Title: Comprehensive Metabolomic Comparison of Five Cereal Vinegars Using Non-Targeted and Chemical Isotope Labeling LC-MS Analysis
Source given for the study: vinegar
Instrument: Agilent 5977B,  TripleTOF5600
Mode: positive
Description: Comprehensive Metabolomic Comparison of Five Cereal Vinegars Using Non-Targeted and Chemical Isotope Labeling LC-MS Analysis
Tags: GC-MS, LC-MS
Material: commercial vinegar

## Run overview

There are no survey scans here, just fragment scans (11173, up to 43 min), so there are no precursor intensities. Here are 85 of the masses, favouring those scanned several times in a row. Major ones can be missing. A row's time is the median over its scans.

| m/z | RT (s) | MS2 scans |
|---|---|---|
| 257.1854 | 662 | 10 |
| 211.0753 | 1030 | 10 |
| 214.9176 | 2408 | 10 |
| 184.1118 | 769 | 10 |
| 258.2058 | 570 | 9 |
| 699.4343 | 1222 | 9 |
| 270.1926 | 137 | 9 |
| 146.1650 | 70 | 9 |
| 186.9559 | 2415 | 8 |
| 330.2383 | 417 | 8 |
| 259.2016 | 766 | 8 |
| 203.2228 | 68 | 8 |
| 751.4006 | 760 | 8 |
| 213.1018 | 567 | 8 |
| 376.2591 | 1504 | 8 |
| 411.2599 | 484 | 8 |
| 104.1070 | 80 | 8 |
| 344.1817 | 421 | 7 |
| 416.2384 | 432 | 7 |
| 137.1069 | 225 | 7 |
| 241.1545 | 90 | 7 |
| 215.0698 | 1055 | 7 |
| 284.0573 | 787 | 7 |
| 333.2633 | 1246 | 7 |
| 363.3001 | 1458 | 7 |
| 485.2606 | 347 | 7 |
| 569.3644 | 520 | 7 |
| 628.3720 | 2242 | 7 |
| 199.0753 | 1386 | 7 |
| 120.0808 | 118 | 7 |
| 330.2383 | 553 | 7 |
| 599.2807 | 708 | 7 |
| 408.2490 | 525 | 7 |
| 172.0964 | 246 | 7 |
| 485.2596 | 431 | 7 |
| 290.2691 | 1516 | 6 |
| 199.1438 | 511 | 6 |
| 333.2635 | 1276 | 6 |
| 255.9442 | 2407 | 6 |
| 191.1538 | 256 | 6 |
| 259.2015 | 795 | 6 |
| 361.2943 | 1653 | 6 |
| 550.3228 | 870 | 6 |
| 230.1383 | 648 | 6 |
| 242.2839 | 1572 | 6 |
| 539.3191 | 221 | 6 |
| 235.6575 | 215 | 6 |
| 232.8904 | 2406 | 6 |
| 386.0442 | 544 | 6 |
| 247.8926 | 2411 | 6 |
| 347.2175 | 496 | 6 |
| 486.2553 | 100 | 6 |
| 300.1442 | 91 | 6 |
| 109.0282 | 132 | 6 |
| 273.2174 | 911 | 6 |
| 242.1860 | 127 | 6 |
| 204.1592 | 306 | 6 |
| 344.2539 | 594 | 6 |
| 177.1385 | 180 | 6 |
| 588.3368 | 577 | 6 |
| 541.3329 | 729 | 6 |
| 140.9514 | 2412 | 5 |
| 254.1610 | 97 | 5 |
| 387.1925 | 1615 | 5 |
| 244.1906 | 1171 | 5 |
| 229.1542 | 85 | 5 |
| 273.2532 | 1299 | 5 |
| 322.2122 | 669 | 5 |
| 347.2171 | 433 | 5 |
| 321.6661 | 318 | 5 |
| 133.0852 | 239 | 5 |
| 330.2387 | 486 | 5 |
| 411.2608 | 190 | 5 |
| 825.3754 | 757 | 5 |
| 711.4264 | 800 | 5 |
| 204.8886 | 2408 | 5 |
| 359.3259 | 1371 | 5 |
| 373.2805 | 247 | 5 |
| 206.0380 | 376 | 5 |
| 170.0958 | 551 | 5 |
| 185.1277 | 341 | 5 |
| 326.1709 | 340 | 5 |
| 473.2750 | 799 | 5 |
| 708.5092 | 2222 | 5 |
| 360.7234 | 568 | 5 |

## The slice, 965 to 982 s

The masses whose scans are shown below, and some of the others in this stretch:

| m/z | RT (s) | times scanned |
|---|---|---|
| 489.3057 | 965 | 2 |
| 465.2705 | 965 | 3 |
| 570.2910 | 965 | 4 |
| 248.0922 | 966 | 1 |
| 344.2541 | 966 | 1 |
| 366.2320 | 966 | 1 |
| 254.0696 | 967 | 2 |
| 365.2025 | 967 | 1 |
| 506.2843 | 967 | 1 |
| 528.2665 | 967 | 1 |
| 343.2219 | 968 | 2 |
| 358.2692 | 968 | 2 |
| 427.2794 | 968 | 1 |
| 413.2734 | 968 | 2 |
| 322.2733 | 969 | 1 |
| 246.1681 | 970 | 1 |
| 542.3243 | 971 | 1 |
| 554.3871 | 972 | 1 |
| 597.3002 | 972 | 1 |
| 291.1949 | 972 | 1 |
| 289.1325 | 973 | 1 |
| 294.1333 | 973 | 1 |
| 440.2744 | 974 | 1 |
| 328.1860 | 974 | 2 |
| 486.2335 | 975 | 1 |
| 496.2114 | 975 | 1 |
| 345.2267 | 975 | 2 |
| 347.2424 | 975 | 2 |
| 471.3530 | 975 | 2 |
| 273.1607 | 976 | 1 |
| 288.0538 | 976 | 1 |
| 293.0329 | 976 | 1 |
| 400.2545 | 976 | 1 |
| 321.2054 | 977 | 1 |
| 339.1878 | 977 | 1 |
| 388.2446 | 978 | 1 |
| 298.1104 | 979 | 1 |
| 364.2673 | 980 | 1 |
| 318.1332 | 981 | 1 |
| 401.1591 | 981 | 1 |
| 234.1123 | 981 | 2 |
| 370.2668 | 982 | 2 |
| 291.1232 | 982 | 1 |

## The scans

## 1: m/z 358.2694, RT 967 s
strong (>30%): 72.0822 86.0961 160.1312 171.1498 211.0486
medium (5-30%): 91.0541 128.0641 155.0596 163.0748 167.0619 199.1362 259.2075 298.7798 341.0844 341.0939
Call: By mass alone: 91.0541 C7H7+, 86.0961 C5H12N+. Often a marker: 86.0961 (leucine or isoleucine immonium); isomers are possible.

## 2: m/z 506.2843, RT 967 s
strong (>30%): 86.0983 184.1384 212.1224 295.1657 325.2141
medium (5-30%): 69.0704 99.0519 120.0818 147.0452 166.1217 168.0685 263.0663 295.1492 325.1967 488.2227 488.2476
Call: By mass alone: 120.0818 C8H10N+, 69.0704 C5H9+.

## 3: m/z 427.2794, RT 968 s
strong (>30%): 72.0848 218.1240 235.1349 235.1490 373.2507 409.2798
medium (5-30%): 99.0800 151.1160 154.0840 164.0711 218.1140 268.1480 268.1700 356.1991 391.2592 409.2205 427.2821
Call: Neutral losses: 2 H2O to 391.2592, 3 H2O to 373.2507.

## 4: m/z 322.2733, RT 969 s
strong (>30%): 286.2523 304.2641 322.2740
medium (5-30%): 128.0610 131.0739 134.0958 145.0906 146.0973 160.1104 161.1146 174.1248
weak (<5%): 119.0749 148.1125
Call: C20H36NO2+; most likely C20H35NO2 as [M+H]+. No structure assigned. Estimated probability 0.98.
Fragment ions: 322.2740 C20H36NO2+ precursor; 304.2641 C20H34NO+; 286.2523 C20H32N+; 148.1125 C10H14N+; 146.0973 C10H12N+; 134.0958 C9H12N+

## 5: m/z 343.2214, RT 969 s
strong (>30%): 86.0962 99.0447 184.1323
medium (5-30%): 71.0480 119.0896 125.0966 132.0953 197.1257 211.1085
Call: C17H31N2O5+; most likely C17H30N2O5 as [M+H]+. No structure assigned. Estimated probability 0.89.
Fragment ions: 211.1085 C10H15N2O3+; 184.1323 C10H18NO2+; 125.0966 C8H13O+; 99.0447 C5H7O2+; 86.0962 C5H12N+; 71.0480 C4H7O+

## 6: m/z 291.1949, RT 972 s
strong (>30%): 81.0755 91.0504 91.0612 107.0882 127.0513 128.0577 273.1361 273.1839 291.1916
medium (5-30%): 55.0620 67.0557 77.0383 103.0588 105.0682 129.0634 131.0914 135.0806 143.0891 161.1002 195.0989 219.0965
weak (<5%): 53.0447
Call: Neutral losses: H2O to 273.1839. By mass alone: 77.0383 C6H5+.

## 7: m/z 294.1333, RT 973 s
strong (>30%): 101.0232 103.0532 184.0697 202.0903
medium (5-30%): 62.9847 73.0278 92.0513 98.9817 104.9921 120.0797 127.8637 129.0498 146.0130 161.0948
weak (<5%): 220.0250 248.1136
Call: By mass alone: 101.0232 C4H5O3+, 73.0278 C3H5O2+.

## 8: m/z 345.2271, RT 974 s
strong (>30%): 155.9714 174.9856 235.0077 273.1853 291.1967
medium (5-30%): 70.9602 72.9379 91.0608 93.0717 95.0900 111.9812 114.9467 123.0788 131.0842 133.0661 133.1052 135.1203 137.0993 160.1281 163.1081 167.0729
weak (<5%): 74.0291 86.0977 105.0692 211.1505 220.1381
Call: C18H33O6+; most likely C18H32O6 as [M+H]+. No structure assigned. Much of the strong signal is not assigned to this ion.

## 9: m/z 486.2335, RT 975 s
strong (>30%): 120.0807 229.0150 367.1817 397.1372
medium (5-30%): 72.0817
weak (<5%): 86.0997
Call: By mass alone: 120.0807 C8H10N+, 72.0817 C4H10N+. Often a marker: 120.0807 (phenylalanine immonium); isomers are possible. Candidate ion formulas, none certain: C23H36NO10+ 0.24.

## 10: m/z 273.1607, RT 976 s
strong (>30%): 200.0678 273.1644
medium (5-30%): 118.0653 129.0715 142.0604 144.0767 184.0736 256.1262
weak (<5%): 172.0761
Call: By mass alone: 118.0653 C8H8N+.

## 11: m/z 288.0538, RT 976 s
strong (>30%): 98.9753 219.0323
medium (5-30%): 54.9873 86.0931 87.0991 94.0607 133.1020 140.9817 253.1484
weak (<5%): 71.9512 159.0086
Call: By mass alone: 133.1020 C10H13+. Candidate ion formulas, none certain: C11H14NO6S+ 0.18.

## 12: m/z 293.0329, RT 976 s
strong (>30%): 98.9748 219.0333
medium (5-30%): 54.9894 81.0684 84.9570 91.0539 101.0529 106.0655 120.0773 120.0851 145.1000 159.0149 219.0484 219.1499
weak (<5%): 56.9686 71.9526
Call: Neutral losses: C2H2O3 to 219.0333. By mass alone: 106.0655 C7H8N+, 91.0539 C7H7+. Often a marker: 91.0539 (benzyl or tropylium); isomers are possible.

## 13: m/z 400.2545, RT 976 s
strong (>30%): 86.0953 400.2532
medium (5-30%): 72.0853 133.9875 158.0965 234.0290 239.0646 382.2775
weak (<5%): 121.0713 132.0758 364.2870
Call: Ion formula probably C18H34N5O5+. This spectrum alone may not be enough to confirm it.

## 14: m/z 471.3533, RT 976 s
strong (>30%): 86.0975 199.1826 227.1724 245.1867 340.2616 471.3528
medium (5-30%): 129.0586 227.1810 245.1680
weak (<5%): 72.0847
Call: C24H47N4O5+; most likely C24H46N4O5 as [M+H]+. No structure assigned. Estimated probability 0.96.
Fragment ions: 471.3528 C24H47N4O5+ precursor; 245.1867 C12H25N2O3+; 227.1810 C17H23+; 86.0975 C5H12N+

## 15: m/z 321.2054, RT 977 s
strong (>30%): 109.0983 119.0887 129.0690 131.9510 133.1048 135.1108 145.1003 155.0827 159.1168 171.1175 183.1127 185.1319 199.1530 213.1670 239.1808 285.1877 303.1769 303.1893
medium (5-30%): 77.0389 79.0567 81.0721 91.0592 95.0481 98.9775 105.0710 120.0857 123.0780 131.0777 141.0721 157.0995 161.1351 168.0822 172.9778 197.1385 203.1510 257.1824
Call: C19H29O4+; most likely C19H28O4 as [M+H]+. No structure assigned. Much of the strong signal is not assigned to this ion.

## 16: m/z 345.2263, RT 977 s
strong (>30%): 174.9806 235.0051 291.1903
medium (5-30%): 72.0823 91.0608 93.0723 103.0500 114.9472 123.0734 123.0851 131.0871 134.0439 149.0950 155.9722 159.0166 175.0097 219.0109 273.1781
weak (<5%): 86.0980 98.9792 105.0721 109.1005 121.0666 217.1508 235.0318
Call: Ion formula probably C18H33O6+. A better scan would help confirm this. Much of the strong signal is not assigned to this ion.

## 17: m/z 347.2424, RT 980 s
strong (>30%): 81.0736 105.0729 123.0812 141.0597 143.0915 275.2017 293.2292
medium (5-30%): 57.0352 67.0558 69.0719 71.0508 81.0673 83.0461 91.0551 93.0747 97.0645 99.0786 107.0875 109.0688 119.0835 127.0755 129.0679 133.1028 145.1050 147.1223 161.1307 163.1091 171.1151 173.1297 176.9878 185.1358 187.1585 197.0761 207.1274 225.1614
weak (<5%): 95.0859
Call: Ion formula probably C18H35O6+. Much of the strong signal is not assigned to this ion.

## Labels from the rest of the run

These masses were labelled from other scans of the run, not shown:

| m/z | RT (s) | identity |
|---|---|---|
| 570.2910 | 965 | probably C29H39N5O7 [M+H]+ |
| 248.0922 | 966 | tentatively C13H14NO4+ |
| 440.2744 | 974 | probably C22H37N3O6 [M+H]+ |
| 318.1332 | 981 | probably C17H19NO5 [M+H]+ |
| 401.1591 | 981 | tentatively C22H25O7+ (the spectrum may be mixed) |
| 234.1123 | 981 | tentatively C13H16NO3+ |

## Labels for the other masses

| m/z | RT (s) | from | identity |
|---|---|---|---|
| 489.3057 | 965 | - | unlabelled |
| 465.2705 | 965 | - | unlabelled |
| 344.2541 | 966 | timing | probably [M+Na]+ of the molecule that gives 322.2733 (C20H35NO2) |
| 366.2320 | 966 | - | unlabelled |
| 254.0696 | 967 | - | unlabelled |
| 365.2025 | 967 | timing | probably [M+Na]+ of the molecule that gives 343.2219 (C17H30N2O5) |
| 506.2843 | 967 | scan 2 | unlabelled |
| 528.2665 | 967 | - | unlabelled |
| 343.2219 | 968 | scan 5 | probably C17H30N2O5 [M+H]+ |
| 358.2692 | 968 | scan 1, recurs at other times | unlabelled (perhaps background, or a peak's tail) |
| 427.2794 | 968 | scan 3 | unlabelled |
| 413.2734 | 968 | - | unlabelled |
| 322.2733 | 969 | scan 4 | probably C20H35NO2 [M+H]+ |
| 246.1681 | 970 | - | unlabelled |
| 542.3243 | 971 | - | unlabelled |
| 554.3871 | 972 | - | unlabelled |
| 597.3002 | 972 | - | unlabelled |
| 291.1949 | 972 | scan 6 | unlabelled |
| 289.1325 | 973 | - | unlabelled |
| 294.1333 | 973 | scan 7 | unlabelled |
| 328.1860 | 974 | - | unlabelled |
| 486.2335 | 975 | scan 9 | unlabelled |
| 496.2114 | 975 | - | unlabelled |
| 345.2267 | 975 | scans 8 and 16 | probably C18H32O6 [M+H]+ (the spectrum may be mixed) |
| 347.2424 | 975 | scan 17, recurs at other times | tentatively C18H35O6+ (the spectrum may be mixed) (perhaps background, or a peak's tail) |
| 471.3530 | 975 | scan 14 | probably C24H46N4O5 [M+H]+ |
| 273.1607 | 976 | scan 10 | unlabelled |
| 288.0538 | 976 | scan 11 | unlabelled |
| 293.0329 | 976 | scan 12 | unlabelled |
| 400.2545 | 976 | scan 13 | tentatively C18H34N5O5+ |
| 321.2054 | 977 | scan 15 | probably C19H28O4 [M+H]+ (the spectrum may be mixed) |
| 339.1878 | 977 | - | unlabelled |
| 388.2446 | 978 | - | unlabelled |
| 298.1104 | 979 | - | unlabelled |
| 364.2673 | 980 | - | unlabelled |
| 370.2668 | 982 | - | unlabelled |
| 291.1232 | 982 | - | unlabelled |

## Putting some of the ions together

- At 968 s, 2 masses probably come from one molecule, C17H30N2O5: 343.2219 [M+H]+ and 365.2025 [M+Na]+.
- At 969 s, 2 masses probably come from one molecule, C20H35NO2: 322.2733 [M+H]+ and 344.2541 [M+Na]+.